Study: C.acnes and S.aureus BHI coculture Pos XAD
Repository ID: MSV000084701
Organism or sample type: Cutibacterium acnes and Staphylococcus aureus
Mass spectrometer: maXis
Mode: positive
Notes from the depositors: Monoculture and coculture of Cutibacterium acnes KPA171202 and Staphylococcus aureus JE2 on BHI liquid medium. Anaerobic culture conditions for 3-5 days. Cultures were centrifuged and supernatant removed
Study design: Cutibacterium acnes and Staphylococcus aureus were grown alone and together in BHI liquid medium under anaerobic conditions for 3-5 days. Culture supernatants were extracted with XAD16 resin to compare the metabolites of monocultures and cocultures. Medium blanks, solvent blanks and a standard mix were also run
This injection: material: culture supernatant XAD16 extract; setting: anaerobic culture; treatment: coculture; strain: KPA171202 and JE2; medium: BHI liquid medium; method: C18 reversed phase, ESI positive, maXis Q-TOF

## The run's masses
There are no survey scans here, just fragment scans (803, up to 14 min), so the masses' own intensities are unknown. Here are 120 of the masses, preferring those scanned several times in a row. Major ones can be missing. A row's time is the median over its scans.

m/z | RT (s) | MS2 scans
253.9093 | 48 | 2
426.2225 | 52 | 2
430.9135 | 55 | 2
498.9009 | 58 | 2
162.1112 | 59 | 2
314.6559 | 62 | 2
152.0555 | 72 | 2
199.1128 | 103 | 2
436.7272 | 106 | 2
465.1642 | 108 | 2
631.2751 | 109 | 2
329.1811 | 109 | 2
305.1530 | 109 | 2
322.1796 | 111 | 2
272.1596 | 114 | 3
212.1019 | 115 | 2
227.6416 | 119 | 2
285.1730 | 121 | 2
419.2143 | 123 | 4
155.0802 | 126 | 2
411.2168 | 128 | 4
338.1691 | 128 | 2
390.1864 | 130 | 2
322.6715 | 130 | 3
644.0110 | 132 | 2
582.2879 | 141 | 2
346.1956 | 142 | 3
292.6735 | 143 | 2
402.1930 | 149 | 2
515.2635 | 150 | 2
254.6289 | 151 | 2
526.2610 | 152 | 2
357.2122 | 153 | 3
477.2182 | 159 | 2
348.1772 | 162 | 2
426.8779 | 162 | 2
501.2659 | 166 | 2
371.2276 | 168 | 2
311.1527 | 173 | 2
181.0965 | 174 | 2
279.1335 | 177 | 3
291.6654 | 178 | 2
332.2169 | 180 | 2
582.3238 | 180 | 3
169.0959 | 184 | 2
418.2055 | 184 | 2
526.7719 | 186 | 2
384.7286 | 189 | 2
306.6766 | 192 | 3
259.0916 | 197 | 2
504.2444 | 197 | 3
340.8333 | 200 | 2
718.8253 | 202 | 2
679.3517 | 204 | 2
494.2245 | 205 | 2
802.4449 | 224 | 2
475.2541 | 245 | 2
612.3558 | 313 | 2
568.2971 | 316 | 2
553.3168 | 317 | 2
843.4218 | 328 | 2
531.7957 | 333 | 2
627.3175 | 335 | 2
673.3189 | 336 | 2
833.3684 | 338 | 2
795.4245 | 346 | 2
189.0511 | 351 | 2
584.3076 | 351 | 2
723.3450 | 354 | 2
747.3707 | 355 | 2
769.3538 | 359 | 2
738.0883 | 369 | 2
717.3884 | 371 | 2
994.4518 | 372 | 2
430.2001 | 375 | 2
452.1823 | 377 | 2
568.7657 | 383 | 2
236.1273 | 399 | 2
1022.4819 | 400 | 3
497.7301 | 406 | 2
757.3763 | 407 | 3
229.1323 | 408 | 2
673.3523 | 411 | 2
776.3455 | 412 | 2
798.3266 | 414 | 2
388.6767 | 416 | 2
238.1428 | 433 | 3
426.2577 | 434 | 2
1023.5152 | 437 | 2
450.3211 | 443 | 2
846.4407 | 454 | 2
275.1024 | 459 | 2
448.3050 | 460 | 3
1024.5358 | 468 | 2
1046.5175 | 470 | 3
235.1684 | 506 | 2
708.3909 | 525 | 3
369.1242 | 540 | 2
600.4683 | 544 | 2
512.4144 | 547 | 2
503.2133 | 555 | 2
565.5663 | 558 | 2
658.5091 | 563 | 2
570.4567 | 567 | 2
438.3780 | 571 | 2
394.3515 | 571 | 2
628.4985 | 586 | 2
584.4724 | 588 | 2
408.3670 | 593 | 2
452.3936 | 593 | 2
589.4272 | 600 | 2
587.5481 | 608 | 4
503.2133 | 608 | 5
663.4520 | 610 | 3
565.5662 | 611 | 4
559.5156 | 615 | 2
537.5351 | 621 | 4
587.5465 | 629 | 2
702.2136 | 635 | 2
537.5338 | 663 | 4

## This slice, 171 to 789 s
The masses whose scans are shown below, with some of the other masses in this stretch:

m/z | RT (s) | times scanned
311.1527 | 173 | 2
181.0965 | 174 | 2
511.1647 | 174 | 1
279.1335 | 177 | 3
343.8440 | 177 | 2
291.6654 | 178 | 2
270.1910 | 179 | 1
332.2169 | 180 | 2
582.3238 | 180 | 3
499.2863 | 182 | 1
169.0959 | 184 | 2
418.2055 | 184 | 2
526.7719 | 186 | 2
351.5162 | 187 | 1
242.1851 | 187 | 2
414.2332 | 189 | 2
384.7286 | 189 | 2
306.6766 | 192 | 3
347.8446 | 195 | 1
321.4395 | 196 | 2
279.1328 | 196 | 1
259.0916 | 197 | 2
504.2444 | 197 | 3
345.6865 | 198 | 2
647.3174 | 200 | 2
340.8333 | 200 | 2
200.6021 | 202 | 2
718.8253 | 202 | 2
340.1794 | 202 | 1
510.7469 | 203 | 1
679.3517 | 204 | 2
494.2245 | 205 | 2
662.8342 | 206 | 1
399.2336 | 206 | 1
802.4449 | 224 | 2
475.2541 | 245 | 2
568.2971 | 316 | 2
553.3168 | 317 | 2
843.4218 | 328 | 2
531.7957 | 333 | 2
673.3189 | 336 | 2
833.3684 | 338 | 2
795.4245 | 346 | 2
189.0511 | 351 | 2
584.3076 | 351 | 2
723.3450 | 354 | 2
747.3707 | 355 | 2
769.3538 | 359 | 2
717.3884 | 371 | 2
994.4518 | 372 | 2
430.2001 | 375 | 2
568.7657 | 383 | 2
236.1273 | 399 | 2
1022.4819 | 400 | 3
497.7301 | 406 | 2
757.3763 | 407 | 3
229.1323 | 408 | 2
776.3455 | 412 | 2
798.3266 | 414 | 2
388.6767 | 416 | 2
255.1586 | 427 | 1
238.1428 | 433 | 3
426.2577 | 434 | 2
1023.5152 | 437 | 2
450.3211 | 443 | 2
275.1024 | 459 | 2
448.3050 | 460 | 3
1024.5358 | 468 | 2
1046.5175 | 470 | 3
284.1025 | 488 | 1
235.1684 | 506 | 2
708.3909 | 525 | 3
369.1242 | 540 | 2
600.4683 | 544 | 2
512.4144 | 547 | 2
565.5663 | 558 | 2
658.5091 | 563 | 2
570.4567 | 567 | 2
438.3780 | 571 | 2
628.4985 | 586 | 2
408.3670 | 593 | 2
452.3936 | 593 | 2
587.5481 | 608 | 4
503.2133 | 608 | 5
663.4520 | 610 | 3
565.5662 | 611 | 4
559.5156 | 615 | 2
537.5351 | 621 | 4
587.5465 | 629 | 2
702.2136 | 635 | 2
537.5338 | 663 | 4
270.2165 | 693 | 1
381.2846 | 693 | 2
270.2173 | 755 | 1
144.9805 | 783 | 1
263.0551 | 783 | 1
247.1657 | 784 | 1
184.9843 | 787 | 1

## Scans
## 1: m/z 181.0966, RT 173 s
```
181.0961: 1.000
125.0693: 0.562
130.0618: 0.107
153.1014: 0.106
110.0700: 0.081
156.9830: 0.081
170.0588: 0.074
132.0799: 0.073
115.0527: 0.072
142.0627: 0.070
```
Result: Ion formula probably C9H13N2O2+. A better scan would help confirm this. (p = 0.86).
Fragment ions:
m/z 125.0693 C6H9N2O+
m/z 153.1014 C8H13N2O+
m/z 181.0961 precursor

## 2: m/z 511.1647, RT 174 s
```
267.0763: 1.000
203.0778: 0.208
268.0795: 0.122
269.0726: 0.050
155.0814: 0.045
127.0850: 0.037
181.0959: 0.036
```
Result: Ion formula probably C20H32N4NaO6S2+. (p = 0.88). Class: Carboxylic acids and derivatives.
Fragment ions:
m/z 203.0778 C9H12N2NaO2+

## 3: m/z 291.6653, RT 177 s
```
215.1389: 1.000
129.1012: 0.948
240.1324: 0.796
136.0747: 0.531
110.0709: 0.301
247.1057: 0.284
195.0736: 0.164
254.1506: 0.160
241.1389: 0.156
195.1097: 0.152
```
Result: Unknown.

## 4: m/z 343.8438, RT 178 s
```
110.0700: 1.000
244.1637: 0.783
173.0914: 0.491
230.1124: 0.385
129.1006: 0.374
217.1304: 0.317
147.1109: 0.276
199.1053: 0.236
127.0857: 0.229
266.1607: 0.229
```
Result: Small ions: 110.0700 C5H8N3+.

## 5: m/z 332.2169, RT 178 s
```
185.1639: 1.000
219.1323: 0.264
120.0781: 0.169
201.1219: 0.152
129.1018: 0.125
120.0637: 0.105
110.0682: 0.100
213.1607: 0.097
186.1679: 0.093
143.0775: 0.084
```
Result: Ion formula probably C15H30N3O5+. (p = 0.81).
Candidates for C15H29N3O5 [M+H]+, with the chance of each:
Leu-Val-Thr, CC(C)CC(N)C(=O)NC(C(=O)NC(C(=O)O)C(C)O)C(C)C (10%)
Ile-Val-Thr, CCC(C)C(N)C(=O)NC(C(=O)NC(C(=O)O)C(C)O)C(C)C (4%)
something else (86%)
Fragment ions:
m/z 120.0637 C4H10NO3+
m/z 129.1018 C6H13N2O+
m/z 185.1639 C10H21N2O+
m/z 201.1219 C9H17N2O3+
m/z 219.1323 C9H19N2O4+

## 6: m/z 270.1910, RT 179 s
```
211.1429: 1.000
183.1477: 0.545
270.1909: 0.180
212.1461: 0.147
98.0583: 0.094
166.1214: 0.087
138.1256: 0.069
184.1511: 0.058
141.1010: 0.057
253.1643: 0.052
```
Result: [M+H]+ of C12H23N5O2; a weak lead is cyclo(L-Leu-Arg), CC(C)CC1NC(=O)C(CCCNC(=N)N)NC1=O or something close to it. (p = 0.51). Class: Carboxylic acids and derivatives.
Candidates for C12H23N5O2 [M+H]+, with the chance of each:
cyclo(L-Leu-Arg), CC(C)CC1NC(=O)C(CCCNC(=N)N)NC1=O (36%)
CCC(C)C1NC(=O)C(CCCNC(=N)N)NC1=O (in silico) (8%)
something else (56%)
Fragment ions:
m/z 138.1256 C9H16N+
m/z 141.1010 C7H13N2O+
m/z 166.1214 C10H16NO+
m/z 183.1477 C10H19N2O+
m/z 211.1429 C11H19N2O2+
m/z 253.1643 C12H21N4O2+
m/z 270.1909 precursor

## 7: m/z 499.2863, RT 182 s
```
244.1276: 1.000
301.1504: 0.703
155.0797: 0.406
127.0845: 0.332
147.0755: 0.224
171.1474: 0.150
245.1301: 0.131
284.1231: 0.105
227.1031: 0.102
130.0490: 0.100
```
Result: Likely formula C22H38N6O7 ([M+H]+, ion C22H39N6O7+). (p = 0.86). Class: Polypeptides.
Candidates for C22H38N6O7 [M+H]+, with the chance of each:
CC(C)C(N)C(=O)NC(C(=O)NCC(=O)N1CCCC1C(=O)NC(CCC(N)=O)C(=O)O)C(C)C (in silico) (17%)
something else (83%)
Fragment ions:
m/z 130.0490 C5H8NO3+
m/z 147.0755 C5H11N2O3+
m/z 155.0797 C7H11N2O2+
m/z 171.1474 C9H19N2O+
m/z 244.1276 C10H18N3O4+
m/z 301.1504 C14H23NO6+•

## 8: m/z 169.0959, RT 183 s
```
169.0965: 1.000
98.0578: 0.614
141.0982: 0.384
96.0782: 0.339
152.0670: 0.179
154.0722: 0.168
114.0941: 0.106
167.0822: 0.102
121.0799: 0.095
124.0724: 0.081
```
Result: Composition C8H13N2O2+; not identified further. A better scan would help confirm this.

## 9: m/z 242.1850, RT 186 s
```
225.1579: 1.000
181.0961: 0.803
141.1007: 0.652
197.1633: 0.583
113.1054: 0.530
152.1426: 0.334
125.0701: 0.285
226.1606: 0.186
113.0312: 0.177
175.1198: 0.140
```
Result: Likely formula C12H23N3O2 ([M+H]+, ion C12H24N3O2+). (p = 0.83).
Candidates for C12H23N3O2 [M+H]+, with the chance of each:
3-(4-aminobutyl)-6-(2-methylpropyl)piperazine-2,5-dione, CC(C)CC1NC(=O)C(CCCCN)NC1=O (25%)
3-(4-aminobutyl)-6-[(2S)-butan-2-yl]piperazine-2,5-dione, CCC(C)C1NC(=O)C(CCCCN)NC1=O (in silico) (6%)
something else (69%)
Fragment ions:
m/z 113.1054 C6H13N2+
m/z 125.0701 C6H9N2O+
m/z 141.1007 C7H13N2O+
m/z 152.1426 C10H18N+
m/z 197.1633 C11H21N2O+
m/z 225.1579 C12H21N2O2+

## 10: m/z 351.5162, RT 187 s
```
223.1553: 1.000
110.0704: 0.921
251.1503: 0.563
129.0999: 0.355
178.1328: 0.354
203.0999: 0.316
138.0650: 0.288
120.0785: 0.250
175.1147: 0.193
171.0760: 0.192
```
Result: Unassigned.

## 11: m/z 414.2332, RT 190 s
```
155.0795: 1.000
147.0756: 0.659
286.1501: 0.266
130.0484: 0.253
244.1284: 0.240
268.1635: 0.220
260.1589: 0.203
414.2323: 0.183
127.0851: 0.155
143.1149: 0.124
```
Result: [M+H]+ of C18H31N5O6; a weak lead is CC(C)CC(NC(=O)CNC(=O)C1CCCN1)C(=O)NC(CCC(N)=O)C(=O)O or something close to it. (p = 0.51). Class: Polypeptides.
Candidates for C18H31N5O6 [M+H]+, with the chance of each:
CC(C)CC(NC(=O)CNC(=O)C1CCCN1)C(=O)NC(CCC(N)=O)C(=O)O (19%)
CCC(C)C(NC(=O)CNC(=O)C1CCCN1)C(=O)NC(CCC(N)=O)C(=O)O (in silico) (5%)
something else (76%)
Fragment ions:
m/z 127.0851 C6H11N2O+
m/z 130.0484 C5H8NO3+
m/z 147.0756 C5H11N2O3+
m/z 155.0795 C7H11N2O2+
m/z 260.1589 C11H22N3O4+
m/z 268.1635 C13H22N3O3+
m/z 414.2323 precursor

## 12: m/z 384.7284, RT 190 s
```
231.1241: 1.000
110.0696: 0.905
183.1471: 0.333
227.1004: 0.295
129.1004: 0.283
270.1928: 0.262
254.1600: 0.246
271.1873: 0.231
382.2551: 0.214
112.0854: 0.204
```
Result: Small ions: 112.0854 C5H10N3+, 110.0696 C5H8N3+.

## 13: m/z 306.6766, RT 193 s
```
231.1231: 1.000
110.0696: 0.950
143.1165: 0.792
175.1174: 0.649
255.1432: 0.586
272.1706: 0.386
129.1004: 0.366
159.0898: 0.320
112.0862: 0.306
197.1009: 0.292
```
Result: Not annotated.

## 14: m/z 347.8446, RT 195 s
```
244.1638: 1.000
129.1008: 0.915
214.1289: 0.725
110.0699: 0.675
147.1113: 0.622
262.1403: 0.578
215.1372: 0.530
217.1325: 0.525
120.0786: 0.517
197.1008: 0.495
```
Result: Small ions: 147.1113 C6H15N2O2+, 110.0699 C5H8N3+.

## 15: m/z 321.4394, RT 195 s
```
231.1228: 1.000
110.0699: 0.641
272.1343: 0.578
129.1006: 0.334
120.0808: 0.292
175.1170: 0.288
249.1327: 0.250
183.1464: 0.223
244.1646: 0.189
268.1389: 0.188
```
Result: Small ions: 110.0699 C5H8N3+.

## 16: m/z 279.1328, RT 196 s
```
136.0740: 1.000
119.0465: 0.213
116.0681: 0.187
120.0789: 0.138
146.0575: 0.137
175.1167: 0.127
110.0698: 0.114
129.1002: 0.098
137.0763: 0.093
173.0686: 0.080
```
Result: Likely formula C14H18N2O4 ([M+H]+, ion C14H19N2O4+). (p = 0.86). Class: Carboxylic acids and derivatives. A better scan would help confirm this.
Candidates for C14H18N2O4 [M+H]+, with the chance of each:
tyrosyl-proline, NC(Cc1ccc(O)cc1)C(=O)N1CCCC1C(=O)O (7%)
C=CCC(NC(=O)C(N)Cc1ccc(O)cc1)C(=O)O (6%)
something else (87%)
Fragment ions:
m/z 120.0789 C8H10N+
m/z 129.1002 C6H13N2O+
m/z 136.0740 C8H10NO+
m/z 173.0686 C10H9N2O+

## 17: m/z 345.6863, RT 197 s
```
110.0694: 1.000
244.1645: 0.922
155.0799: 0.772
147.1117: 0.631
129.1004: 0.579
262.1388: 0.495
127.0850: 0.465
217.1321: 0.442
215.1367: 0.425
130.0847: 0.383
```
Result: Unassigned.

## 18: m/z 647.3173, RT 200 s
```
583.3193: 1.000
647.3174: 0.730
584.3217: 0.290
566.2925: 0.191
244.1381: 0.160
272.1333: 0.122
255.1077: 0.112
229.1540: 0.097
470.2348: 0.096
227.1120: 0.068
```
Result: Ion formula probably C26H47N8O9S+.

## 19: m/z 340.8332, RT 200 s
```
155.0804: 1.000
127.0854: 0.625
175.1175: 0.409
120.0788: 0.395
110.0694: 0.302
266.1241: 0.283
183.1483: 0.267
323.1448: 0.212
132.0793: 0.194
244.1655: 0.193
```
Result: Small ions: 132.0793 C9H10N+.

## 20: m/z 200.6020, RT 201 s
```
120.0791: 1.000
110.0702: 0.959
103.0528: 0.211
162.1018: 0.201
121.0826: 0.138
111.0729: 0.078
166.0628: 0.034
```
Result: No annotation.

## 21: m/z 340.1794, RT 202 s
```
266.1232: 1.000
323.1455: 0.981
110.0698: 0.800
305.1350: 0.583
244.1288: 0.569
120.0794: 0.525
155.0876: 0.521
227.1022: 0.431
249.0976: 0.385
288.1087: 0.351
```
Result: Small ions: 120.0794 C8H10N+, 110.0698 C5H8N3+.

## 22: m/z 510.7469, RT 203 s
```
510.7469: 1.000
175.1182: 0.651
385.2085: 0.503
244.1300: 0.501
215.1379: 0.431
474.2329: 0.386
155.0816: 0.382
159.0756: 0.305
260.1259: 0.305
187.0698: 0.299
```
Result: No annotation.

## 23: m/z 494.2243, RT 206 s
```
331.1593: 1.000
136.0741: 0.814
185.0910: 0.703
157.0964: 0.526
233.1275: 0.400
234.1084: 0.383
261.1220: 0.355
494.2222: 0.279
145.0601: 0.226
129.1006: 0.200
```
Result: [M+H]+ of C22H31N5O8; a weak lead is CC(NC(=O)CNC(=O)C(CO)NC(=O)C1CCCN1C(=O)C(N)Cc1ccc(O)cc1)C(=O)O or something close to it. (p = 0.69). Class: Polypeptides.
Fragment ions:
m/z 129.1006 C6H13N2O+
m/z 136.0741 C8H10NO+
m/z 145.0601 C5H9N2O3+
m/z 157.0964 C7H13N2O2+
m/z 185.0910 C8H13N2O3+
m/z 233.1275 C13H17N2O2+
m/z 261.1220 C14H17N2O3+
m/z 331.1593 C13H23N4O6+
m/z 494.2222 precursor

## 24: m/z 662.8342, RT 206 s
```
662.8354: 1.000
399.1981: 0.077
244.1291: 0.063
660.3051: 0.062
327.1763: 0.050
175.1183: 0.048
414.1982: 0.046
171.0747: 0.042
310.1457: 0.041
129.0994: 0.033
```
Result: Small ions: 171.0747 C7H11N2O3+.

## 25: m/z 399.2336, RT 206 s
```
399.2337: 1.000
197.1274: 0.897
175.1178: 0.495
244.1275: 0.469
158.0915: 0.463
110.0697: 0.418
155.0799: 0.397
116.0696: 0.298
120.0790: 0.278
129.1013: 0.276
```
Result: [M+H]+ of C17H30N6O5; a weak lead is Pyroglutamylisoleucylarginine, CCC(C)C(NC(=O)C1CCC(=O)N1)C(=O)NC(CCCN=C(N)N)C(=O)O or something close to it. (p = 0.51).
Fragment ions:
m/z 110.0697 C5H8N3+
m/z 116.0696 C5H10NO2+
m/z 120.0790 C8H10N+
m/z 129.1013 C6H13N2O+
m/z 155.0799 C7H11N2O2+
m/z 158.0915 C6H12N3O2+
m/z 175.1178 C6H15N4O2+
m/z 197.1274 C10H17N2O2+
m/z 244.1275 C10H18N3O4+
m/z 399.2337 precursor

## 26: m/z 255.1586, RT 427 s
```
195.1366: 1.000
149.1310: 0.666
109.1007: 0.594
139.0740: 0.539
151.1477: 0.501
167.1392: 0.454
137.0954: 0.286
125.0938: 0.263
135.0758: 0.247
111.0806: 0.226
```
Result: Composition C14H23O4+; not identified further. (p = 1.00).
Fragment ions:
m/z 109.1007 C8H13+
m/z 137.0954 C9H13O+
m/z 139.0740 C8H11O2+
m/z 149.1310 C11H17+
m/z 151.1477 C11H19+
m/z 195.1366 C12H19O2+

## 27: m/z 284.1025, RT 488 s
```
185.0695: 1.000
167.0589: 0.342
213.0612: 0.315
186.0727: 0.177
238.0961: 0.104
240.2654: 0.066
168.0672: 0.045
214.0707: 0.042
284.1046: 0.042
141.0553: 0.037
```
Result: Likely formula C15H13N3O3 ([M+H]+, ion C15H14N3O3+). (p = 0.96). Class: Indoles and derivatives.
Candidates for C15H13N3O3 [M+H]+, with the chance of each:
2-(9H-pyrido[3,4-b]indole-3-carbonylamino)propanoic acid, CC(NC(=O)c1cc2c(cn1)[nH]c1ccccc12)C(=O)O (51%)
CC(NC(=O)c1nccc2c1[nH]c1ccccc12)C(=O)O (in silico) (8%)
something else (41%)
Fragment ions:
m/z 167.0589 C11H7N2+
m/z 185.0695 C11H9N2O+
m/z 238.0961 C14H12N3O+

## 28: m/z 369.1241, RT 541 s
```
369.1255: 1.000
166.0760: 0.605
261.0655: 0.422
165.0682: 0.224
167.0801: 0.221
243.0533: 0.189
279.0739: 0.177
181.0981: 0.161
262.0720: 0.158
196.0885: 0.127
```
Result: C21H21O4P, [M+H]+: Tri-m-Tolyl Phosphate or an isomer (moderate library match). Cc1cccc(OP(=O)(Oc2cccc(C)c2)Oc2cccc(C)c2)c1 Ambiguous: Tris(4-methylphenyl) phosphate (Cc1ccc(OP(=O)(Oc2ccc(C)cc2)Oc2ccc(C)cc2)cc1) fits too.
Fragment ions:
m/z 165.0682 C13H9+
m/z 166.0760 C13H10+•
m/z 261.0655 C14H14O3P+
m/z 279.0739 C14H16O4P+
m/z 369.1255 precursor

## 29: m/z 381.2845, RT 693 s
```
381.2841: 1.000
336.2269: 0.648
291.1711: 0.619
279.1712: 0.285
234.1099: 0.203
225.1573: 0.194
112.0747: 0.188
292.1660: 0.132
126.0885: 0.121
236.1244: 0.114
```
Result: Likely formula C20H36N4O3 ([M+H]+, ion C20H37N4O3+).

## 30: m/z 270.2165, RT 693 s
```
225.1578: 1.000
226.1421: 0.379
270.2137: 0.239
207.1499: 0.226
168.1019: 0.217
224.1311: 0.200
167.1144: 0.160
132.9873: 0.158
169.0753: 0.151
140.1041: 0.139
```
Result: Ion formula probably C14H28N3O2+. A better scan would help confirm this.

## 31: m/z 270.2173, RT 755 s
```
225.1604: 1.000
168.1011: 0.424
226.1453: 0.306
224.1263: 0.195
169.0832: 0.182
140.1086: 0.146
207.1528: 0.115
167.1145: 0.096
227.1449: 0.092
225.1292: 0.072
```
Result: Ion formula probably C14H28N3O2+. A better scan would help confirm this.

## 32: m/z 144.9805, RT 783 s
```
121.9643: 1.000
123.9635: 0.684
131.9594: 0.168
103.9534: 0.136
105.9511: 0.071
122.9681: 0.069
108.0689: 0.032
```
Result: Likely inorganic or metal-containing ion. (p = 0.80)

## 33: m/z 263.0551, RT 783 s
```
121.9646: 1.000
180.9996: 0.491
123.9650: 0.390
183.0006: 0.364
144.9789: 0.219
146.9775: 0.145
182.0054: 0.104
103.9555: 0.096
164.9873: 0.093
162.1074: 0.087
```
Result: Likely inorganic or metal-containing ion. A better scan would help confirm this. (p = 0.69)

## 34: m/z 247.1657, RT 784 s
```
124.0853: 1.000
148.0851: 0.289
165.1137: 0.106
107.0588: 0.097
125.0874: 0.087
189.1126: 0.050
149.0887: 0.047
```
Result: Ion formula probably C12H19N6+. (p = 0.74).
Fragment ions:
m/z 107.0588 C6H7N2+
m/z 124.0853 C6H10N3+
m/z 148.0851 C8H10N3+
m/z 189.1126 C10H13N4+

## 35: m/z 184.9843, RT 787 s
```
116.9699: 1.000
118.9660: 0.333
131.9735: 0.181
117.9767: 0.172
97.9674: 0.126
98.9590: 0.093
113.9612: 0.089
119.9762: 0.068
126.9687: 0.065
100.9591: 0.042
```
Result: Likely inorganic or metal-containing ion. (p = 0.80)

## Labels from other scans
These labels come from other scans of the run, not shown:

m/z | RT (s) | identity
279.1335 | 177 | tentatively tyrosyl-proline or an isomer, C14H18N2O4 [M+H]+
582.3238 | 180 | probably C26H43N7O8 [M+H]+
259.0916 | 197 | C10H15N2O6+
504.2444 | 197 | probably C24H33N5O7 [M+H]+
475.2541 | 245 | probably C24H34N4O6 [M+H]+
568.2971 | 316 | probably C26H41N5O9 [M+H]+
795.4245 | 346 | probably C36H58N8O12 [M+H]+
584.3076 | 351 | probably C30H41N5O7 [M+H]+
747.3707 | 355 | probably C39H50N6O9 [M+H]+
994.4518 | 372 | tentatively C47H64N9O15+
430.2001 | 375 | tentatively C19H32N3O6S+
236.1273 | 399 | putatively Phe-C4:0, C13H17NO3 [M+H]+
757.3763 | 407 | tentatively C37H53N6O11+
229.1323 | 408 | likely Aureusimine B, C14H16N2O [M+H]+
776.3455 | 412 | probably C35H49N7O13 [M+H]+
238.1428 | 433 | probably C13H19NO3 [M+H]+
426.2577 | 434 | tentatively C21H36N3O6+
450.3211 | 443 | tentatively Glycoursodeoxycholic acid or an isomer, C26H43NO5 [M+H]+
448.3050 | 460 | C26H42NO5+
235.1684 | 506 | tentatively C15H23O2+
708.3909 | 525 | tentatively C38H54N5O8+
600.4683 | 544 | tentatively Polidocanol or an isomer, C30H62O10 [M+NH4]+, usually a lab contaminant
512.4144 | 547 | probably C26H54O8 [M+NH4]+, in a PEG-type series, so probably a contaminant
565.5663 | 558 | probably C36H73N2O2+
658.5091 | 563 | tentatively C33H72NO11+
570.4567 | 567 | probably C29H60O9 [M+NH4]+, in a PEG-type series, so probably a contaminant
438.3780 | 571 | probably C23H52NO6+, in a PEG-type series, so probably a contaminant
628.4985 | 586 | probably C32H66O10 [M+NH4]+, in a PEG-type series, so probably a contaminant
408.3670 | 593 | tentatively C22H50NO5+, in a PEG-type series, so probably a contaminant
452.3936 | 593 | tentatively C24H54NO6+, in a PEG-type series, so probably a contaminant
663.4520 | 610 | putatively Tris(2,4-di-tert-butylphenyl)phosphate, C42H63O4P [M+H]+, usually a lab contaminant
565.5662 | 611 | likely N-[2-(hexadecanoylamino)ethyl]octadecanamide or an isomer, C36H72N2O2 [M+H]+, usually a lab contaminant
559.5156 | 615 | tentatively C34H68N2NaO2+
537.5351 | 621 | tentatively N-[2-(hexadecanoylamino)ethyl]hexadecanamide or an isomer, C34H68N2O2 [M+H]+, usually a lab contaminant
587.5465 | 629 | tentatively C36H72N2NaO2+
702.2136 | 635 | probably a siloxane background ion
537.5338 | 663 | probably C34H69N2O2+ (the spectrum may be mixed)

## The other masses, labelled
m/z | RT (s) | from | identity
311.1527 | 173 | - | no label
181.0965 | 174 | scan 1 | tentatively C9H13N2O2+
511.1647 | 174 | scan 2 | tentatively C20H32N4NaO6S2+
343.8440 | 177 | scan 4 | no label
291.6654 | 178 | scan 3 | no label
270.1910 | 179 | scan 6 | tentatively cyclo(L-Leu-Arg) or an isomer, C12H23N5O2 [M+H]+
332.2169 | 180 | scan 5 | tentatively C15H30N3O5+
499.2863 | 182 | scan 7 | probably C22H38N6O7 [M+H]+
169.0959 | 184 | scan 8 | probably C8H13N2O2+
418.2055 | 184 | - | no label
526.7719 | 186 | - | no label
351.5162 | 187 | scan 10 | no label
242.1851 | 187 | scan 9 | probably C12H23N3O2 [M+H]+
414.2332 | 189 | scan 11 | tentatively CC(C)CC(NC(=O)CNC(=O)C1CCCN1)C(=O)NC(CCC(N)=O)C(=O)O or an isomer, C18H31N5O6 [M+H]+
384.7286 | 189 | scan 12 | no label
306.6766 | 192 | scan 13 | no label
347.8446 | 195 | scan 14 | no label
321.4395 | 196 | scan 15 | no label
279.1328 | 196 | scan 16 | probably C14H18N2O4 [M+H]+
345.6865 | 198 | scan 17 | no label
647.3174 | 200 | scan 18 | tentatively C26H47N8O9S+
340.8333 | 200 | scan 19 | no label
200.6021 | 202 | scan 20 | no label
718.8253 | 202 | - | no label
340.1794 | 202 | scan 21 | no label
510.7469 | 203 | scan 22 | no label
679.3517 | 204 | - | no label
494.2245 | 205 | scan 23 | tentatively CC(NC(=O)CNC(=O)C(CO)NC(=O)C1CCCN1C(=O)C(N)Cc1ccc(O)cc1)C(=O)O or an isomer, C22H31N5O8 [M+H]+
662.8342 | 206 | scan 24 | no label
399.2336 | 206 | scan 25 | tentatively Pyroglutamylisoleucylarginine or an isomer, C17H30N6O5 [M+H]+
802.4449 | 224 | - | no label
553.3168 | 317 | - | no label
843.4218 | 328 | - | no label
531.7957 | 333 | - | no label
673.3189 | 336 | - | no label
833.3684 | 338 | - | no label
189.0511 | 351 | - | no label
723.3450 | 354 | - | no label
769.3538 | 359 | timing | probably [M+Na]+ of the molecule that gives 747.3707 (C39H50N6O9)
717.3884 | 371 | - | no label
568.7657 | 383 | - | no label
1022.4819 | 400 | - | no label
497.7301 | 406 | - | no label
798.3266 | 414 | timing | probably [M+Na]+ of the molecule that gives 776.3455 (C35H49N7O13)
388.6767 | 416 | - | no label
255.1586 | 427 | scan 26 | C14H23O4+
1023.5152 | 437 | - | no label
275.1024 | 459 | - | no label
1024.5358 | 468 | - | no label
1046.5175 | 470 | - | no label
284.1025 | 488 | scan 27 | probably C15H13N3O3 [M+H]+
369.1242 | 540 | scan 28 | tentatively Tri-m-Tolyl Phosphate or an isomer, C21H21O4P [M+H]+, usually a lab contaminant
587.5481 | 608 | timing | probably [M+Na]+ of the molecule that gives 565.5662 (likely N-[2-(hexadecanoylamino)ethyl]octadecanamide or an isomer), usually a lab contaminant
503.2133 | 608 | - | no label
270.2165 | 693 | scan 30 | tentatively C14H28N3O2+
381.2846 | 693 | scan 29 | probably C20H36N4O3 [M+H]+
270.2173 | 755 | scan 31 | tentatively C14H28N3O2+
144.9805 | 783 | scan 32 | probably an inorganic or metal-containing ion
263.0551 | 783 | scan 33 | probably an inorganic or metal-containing ion
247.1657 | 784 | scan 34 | tentatively C12H19N6+
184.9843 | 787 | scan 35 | probably an inorganic or metal-containing ion

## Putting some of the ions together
- At 355 s, 2 masses probably come from one molecule, C39H50N6O9: 747.3707 [M+H]+ and 769.3538 [M+Na]+.
- At 412 s, 2 masses probably come from one molecule, C35H49N7O13: 776.3455 [M+H]+ and 798.3266 [M+Na]+.
- At 611 s, 2 masses probably come from one molecule, likely N-[2-(hexadecanoylamino)ethyl]octadecanamide or an isomer (C36H72N2O2), usually a lab contaminant: 565.5662 [M+H]+ and 587.5481 [M+Na]+.